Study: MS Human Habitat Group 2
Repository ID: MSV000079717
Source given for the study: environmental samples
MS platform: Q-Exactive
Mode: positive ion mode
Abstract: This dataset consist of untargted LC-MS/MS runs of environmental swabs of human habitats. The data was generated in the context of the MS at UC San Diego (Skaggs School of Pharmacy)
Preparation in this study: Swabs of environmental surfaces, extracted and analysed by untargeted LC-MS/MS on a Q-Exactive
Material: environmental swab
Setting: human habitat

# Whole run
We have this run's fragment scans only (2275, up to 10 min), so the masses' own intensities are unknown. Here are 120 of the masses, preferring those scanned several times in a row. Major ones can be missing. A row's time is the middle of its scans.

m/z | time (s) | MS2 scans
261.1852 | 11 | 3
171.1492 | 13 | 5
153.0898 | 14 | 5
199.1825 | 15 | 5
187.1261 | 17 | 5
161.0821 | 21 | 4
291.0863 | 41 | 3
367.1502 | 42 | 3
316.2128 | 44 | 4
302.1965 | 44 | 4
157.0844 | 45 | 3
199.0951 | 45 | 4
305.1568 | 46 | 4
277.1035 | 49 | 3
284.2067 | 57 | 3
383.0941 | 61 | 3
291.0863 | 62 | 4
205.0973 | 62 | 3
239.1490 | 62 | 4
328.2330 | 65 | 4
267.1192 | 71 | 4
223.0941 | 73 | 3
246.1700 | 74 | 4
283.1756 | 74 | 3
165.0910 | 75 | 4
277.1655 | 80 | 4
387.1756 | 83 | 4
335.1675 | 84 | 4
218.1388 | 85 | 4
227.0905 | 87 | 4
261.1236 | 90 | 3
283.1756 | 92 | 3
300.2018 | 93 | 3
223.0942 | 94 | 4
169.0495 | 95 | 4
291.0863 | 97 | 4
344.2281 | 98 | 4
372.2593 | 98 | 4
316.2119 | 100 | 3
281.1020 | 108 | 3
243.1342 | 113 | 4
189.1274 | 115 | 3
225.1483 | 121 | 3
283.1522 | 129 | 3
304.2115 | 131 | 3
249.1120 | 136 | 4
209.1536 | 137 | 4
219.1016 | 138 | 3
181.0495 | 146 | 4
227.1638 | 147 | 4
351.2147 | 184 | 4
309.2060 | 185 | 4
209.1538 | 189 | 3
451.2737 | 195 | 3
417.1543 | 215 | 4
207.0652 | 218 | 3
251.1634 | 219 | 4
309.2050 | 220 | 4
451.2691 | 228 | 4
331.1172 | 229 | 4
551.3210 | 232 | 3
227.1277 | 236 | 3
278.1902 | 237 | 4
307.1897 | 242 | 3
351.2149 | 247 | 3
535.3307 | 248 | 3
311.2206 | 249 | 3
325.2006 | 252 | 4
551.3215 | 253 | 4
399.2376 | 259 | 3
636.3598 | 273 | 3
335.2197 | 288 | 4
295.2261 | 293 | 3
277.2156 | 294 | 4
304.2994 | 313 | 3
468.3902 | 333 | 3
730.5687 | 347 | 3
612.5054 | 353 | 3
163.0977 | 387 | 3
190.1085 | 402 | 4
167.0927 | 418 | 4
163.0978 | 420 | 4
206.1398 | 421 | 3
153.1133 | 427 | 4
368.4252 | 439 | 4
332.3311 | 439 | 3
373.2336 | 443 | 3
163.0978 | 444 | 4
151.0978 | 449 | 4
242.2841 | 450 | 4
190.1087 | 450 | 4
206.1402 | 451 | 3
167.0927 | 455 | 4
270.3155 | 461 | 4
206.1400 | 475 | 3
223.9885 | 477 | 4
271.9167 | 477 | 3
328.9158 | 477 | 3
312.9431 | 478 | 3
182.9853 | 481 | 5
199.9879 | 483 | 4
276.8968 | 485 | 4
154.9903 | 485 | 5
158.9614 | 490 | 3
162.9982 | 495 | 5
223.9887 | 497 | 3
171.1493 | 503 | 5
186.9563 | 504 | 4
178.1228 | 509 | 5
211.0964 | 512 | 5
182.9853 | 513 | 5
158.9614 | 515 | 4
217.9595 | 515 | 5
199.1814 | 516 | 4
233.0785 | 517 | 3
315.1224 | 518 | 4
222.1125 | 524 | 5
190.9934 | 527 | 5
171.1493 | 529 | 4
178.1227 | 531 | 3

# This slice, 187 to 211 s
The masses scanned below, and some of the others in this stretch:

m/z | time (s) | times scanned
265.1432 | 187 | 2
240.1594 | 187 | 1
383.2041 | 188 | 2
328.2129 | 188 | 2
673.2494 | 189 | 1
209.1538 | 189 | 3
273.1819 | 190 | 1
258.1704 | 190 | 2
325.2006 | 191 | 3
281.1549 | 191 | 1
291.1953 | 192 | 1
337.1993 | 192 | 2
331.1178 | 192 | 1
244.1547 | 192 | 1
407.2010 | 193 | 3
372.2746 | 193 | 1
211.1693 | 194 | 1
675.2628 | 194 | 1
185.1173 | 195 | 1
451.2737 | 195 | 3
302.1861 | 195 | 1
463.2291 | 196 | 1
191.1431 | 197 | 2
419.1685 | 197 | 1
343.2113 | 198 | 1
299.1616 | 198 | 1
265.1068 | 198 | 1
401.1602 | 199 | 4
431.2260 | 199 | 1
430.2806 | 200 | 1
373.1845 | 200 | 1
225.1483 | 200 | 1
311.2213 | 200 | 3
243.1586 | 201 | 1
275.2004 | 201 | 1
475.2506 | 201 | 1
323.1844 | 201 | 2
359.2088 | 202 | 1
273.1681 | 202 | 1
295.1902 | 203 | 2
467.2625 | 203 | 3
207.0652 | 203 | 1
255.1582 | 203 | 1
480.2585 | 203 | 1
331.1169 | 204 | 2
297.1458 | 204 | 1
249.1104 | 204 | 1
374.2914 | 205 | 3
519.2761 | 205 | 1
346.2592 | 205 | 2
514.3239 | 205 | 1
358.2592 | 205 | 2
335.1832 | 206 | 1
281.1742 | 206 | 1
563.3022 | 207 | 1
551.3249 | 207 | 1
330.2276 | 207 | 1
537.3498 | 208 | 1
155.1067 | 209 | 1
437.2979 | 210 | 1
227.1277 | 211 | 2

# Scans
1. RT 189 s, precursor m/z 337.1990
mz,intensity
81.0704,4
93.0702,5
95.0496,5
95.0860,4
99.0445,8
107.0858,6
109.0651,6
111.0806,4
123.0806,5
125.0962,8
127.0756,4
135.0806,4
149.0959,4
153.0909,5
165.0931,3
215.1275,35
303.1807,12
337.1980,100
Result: By mass alone: 109.0651 C7H9O+, 107.0858 C8H11+, 99.0445 C5H7O2+, 95.0496 C6H7O+, 93.0702 C7H9+.

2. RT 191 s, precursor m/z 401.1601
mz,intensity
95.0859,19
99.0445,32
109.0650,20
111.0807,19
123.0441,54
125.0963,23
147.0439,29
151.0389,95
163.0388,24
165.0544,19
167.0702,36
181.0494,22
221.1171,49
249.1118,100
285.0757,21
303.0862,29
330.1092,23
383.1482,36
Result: Tentative composition C22H25O7+. This scan alone may not settle the call.

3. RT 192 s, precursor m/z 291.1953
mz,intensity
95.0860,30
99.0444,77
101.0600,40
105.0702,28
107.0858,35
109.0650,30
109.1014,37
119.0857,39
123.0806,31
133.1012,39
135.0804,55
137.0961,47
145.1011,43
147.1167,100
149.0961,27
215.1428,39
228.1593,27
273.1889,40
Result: Likely formula C18H26O3 ([M+H]+, ion C18H27O3+).

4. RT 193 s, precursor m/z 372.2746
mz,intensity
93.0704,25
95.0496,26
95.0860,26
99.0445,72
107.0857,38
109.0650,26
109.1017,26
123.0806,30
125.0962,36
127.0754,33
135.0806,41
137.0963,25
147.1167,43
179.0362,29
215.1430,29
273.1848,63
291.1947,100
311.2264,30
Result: By mass alone: 147.1167 C11H15+, 135.0806 C9H11O+, 127.0754 C7H11O2+, 107.0857 C8H11+, 99.0445 C5H7O2+. Candidate ion formulas, none certain: C20H38NO5+, score 0.72.

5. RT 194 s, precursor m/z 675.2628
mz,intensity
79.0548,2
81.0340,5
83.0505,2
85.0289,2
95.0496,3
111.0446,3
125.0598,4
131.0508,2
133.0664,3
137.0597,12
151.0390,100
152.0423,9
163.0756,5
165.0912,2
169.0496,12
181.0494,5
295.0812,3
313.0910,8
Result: Tentatively COc1cc(CC(CO)C(CO)Cc2ccc(OC3OC(COC(=O)c4ccc(O)c(OC)c4)C(O)C(O)C3O)c(OC)c2)ccc1O or a related isomer (C34H42O14, [M+H]+). Class: Lignan glycosides.
Ranked candidates for C34H42O14 [M+H]+: COc1cc(CC(CO)C(CO)Cc2ccc(OC3OC(COC(=O)c4ccc(O)c(OC)c4)C(O)C(O)C3O)c(OC)c2)ccc1O 41%; not listed 59%

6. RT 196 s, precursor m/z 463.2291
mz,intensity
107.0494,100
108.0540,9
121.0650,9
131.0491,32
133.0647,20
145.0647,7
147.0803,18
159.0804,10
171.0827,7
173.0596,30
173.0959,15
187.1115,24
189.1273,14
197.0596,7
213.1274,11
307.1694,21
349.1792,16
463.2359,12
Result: Tentatively OCC1OC(OC(CCCCc2ccc(O)cc2)CCc2ccc(O)cc2)C(O)C(O)C1O or a related isomer (C25H34O8, [M+H]+).

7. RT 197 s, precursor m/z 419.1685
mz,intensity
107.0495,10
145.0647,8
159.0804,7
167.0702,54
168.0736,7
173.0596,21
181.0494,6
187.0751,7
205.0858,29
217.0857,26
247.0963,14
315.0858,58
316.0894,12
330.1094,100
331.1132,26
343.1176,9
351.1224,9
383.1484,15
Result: Precursor loses 2 H2O to 383.1484. Likely syringaresinol, COc1cc(C2OCC3C(c4cc(OC)c(O)c(OC)c4)OCC23)cc(OC)c1O or a close isomer (C22H26O8, [M+H]+).
Ranked candidates for C22H26O8 [M+H]+: syringaresinol, COc1cc(C2OCC3C(c4cc(OC)c(O)c(OC)c4)OCC23)cc(OC)c1O 33%; not listed 67%

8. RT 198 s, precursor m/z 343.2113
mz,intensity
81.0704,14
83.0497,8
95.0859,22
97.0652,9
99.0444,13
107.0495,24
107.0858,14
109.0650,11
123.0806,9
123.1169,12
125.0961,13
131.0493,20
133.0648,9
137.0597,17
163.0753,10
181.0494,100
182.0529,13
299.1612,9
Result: Tentative composition C18H31O6+. Another ion of the same compound would help confirm this.

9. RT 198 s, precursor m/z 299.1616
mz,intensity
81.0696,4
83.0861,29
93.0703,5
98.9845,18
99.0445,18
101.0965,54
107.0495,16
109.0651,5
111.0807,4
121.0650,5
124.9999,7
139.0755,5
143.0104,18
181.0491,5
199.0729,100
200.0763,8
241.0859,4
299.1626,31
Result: Tentatively Bis(2-butoxyethyl) hydrogen phosphate, CCCCOCCOP(=O)(O)OCCOCCCC (C12H27O6P, [M+H]+). Class: Organic phosphoric acids and derivatives.
Ranked candidates for C12H27O6P [M+H]+: Bis(2-butoxyethyl) hydrogen phosphate, CCCCOCCOP(=O)(O)OCCOCCCC 56%; not listed 44%

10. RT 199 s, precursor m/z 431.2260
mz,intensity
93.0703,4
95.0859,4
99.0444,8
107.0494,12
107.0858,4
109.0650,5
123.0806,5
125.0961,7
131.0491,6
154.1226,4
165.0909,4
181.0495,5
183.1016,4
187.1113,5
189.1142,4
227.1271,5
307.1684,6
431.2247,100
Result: By mass alone: 109.0650 C7H9O+, 107.0858 C8H11+, 107.0494 C7H7O+, 99.0444 C5H7O2+, 93.0703 C7H9+.

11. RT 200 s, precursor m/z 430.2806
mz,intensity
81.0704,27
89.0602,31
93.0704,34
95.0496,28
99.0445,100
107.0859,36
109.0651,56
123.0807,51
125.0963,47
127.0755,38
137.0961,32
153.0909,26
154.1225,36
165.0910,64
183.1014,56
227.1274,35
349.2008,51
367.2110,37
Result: By mass alone: 127.0755 C7H11O2+, 109.0651 C7H9O+, 107.0859 C8H11+, 99.0445 C5H7O2+, 93.0704 C7H9+. Candidate ion formulas, none certain: C22H40NO7+, score 0.76.

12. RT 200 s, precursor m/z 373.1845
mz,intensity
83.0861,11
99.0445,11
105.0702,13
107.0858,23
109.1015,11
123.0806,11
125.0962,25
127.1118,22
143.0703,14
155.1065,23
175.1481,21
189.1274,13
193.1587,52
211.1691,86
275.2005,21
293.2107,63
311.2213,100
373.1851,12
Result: Likely formula C18H28O8 ([M+H]+, ion C18H29O8+). This scan alone may not settle the call.

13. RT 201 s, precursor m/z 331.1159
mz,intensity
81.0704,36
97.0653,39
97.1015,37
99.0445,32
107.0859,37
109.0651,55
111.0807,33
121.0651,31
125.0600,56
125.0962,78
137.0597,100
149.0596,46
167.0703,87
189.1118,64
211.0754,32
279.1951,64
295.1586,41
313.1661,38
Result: By mass alone: 125.0600 C7H9O2+, 109.0651 C7H9O+, 107.0859 C8H11+, 97.1015 C7H13+, 97.0653 C6H9O+. Candidate ion formulas, none certain: C11H24O9P+, score 0.35; C18H19O6+, score 0.21.

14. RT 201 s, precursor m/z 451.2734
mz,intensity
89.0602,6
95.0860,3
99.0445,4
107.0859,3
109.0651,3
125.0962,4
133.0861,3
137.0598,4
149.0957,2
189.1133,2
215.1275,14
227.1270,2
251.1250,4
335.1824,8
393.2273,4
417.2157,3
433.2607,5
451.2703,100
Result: By mass alone: 133.0861 C6H13O3+, 109.0651 C7H9O+, 99.0445 C5H7O2+, 95.0860 C7H11+, 89.0602 C4H9O2+.

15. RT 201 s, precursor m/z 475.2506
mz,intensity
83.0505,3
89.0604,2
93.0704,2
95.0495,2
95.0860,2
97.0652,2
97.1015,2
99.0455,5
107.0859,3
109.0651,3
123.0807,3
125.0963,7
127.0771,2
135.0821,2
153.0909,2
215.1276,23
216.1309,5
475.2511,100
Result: Likely formula C21H40O10 ([M+Na]+, ion C21H40NaO10+). Another ion of the same compound would help confirm this.

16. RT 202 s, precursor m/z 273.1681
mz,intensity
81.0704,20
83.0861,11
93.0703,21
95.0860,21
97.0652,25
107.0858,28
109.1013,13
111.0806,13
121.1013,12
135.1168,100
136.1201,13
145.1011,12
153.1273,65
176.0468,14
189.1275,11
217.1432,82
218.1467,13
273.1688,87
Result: Tentative composition C14H25O5+. This scan alone may not settle the call.

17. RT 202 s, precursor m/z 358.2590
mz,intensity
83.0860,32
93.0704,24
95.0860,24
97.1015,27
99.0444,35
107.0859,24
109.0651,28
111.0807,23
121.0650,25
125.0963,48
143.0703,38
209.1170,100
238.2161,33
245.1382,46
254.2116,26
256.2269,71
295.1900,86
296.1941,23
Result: Tentative composition C19H36NO5+. This scan alone may not settle the call.

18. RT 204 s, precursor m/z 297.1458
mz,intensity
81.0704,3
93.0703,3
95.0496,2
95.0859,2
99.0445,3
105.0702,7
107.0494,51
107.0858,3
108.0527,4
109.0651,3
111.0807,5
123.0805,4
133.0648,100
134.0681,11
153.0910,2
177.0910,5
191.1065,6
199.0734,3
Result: By mass alone: 107.0494 C7H7O+, 105.0702 C8H9+. Candidate ion formulas, none certain: C12H26O6P+, score 0.71; C14H21N2O5+, score 0.21. Top candidate: [M+H]+ of C12H25O6P.

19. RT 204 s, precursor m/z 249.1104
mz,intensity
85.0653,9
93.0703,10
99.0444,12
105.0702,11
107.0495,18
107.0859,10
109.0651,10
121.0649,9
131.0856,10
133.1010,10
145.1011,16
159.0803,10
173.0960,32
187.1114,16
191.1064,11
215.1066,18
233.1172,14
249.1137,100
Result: By mass alone: 145.1011 C11H13+, 131.0856 C10H11+, 107.0495 C7H7O+, 105.0702 C8H9+, 99.0444 C5H7O2+.

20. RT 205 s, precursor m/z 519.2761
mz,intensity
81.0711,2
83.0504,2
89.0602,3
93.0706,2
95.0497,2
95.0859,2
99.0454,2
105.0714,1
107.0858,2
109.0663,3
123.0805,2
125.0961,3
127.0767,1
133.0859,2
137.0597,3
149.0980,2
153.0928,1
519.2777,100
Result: Tentative composition C23H44NaO11+. Another ion of the same compound would help confirm this.

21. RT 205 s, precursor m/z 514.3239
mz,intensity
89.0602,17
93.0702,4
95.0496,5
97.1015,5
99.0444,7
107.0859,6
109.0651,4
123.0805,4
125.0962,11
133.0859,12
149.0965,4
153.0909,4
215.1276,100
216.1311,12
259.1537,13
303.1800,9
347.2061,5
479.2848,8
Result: Likely formula C23H44O11 ([M+NH4]+, ion C23H48NO11+).

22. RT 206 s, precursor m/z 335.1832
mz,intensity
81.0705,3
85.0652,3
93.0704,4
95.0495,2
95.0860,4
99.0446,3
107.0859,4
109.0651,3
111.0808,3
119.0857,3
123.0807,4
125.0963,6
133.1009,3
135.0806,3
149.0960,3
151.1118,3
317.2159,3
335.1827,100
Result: Likely formula C17H28O5 ([M+Na]+, ion C17H28NaO5+). Another ion of the same compound would help confirm this.

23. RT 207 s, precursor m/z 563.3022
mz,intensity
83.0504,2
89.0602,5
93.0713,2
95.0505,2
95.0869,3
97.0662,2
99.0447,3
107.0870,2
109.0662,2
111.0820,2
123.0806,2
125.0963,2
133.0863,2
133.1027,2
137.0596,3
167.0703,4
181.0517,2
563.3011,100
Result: Tentative composition C25H48NaO12+. Another ion of the same compound would help confirm this.

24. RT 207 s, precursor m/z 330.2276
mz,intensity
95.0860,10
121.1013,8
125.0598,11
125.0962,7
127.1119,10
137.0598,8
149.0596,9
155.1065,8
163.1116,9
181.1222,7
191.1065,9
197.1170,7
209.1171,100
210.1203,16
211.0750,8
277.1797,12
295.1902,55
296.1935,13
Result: Comes out with scan 22, and the two masses fit one molecule, C17H28O5, as [M+Na]+ there and [M+NH4]+ here. So this ion is probably C17H32NO5+.

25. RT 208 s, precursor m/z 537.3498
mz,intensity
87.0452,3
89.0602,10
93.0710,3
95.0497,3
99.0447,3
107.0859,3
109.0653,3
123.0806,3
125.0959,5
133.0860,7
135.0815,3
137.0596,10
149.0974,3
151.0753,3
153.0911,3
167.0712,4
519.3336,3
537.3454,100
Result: By mass alone: 167.0712 C9H11O3+, 133.0860 C6H13O3+, 107.0859 C8H11+, 99.0447 C5H7O2+, 89.0602 C4H9O2+.

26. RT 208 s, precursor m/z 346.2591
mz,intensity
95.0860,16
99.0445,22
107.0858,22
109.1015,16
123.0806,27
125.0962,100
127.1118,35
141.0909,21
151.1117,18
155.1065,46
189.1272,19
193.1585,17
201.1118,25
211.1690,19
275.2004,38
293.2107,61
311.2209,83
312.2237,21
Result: Precursor loses H2O + NH3 to 311.2209. Likely formula C18H32O5 ([M+NH4]+, ion C18H36NO5+).

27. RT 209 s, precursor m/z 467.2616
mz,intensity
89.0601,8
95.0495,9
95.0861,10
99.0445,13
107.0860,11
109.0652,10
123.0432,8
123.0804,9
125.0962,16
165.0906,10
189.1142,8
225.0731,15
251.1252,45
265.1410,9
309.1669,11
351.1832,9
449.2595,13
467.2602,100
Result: Likely formula C23H40O8 ([M+Na]+, ion C23H40NaO8+). This scan alone may not settle the call.

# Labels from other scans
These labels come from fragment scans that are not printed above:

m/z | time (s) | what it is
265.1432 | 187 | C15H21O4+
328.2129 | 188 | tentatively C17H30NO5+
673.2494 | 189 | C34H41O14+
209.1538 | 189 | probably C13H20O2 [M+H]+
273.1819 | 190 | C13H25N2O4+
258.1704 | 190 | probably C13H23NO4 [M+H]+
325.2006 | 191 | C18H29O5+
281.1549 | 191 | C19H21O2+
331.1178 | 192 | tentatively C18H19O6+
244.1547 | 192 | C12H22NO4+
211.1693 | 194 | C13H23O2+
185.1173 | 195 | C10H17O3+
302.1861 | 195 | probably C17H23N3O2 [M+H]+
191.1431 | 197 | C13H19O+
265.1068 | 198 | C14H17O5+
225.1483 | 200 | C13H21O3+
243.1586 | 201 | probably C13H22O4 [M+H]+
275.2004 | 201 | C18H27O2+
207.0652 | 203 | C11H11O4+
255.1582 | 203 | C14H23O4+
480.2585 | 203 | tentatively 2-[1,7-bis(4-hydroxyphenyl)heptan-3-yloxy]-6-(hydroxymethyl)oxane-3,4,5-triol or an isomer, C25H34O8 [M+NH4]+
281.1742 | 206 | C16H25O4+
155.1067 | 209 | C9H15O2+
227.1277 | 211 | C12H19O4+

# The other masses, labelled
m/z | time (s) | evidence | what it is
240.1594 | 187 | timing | probably [M+H-H2O]+ of the molecule that gives 258.1704 (C13H23NO4)
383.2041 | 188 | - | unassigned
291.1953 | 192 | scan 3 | probably C18H26O3 [M+H]+
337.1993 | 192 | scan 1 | unassigned
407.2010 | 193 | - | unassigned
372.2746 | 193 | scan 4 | unassigned
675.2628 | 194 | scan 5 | tentatively COc1cc(CC(CO)C(CO)Cc2ccc(OC3OC(COC(=O)c4ccc(O)c(OC)c4)C(O)C(O)C3O)c(OC)c2)ccc1O or an isomer, C34H42O14 [M+H]+
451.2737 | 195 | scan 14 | unassigned
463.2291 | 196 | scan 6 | tentatively OCC1OC(OC(CCCCc2ccc(O)cc2)CCc2ccc(O)cc2)C(O)C(O)C1O or an isomer, C25H34O8 [M+H]+
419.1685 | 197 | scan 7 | likely syringaresinol or an isomer, C22H26O8 [M+H]+
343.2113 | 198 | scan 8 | tentatively C18H31O6+
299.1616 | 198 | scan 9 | tentatively Bis(2-butoxyethyl) hydrogen phosphate, C12H27O6P [M+H]+, usually a lab contaminant
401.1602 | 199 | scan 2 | tentatively C22H25O7+
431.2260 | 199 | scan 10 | unassigned
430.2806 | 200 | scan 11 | unassigned
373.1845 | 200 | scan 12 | probably C18H28O8 [M+H]+
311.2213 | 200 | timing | probably [M+H-H2O]+ of the molecule that gives 346.2592 (C18H32O5)
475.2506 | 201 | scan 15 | probably C21H40O10 [M+Na]+
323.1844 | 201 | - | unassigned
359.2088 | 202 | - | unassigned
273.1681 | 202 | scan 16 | tentatively C14H25O5+
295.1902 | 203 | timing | probably [M+H-H2O]+ of the molecule that gives 330.2276 (C17H28O5)
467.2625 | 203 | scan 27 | probably C23H40O8 [M+Na]+
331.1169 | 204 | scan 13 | unassigned
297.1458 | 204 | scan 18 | unassigned
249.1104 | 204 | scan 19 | unassigned
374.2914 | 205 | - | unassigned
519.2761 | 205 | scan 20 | tentatively C23H44NaO11+
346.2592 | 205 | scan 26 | probably C18H32O5 [M+NH4]+
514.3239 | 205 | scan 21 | probably C23H44O11 [M+NH4]+
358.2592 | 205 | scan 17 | tentatively C19H36NO5+
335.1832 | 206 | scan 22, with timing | probably [M+Na]+ of the molecule that gives 330.2276 (C17H28O5)
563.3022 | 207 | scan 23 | tentatively C25H48NaO12+
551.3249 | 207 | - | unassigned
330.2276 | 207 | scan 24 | probably C17H28O5 [M+NH4]+ (the spectrum may be mixed)
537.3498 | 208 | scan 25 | unassigned
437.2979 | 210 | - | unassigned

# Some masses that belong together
- At 190 s, 2 masses probably come from one molecule, C13H23NO4: 258.1704 [M+H]+ and 240.1594 [M+H-H2O]+.
- At 205 s, 2 masses probably come from one molecule, C18H32O5: 346.2592 [M+NH4]+ and 311.2213 [M+H-H2O]+.
- At 207 s, 3 masses probably come from one molecule, C17H28O5: 330.2276 [M+NH4]+, 335.1832 [M+Na]+ and 295.1902 [M+H-H2O]+.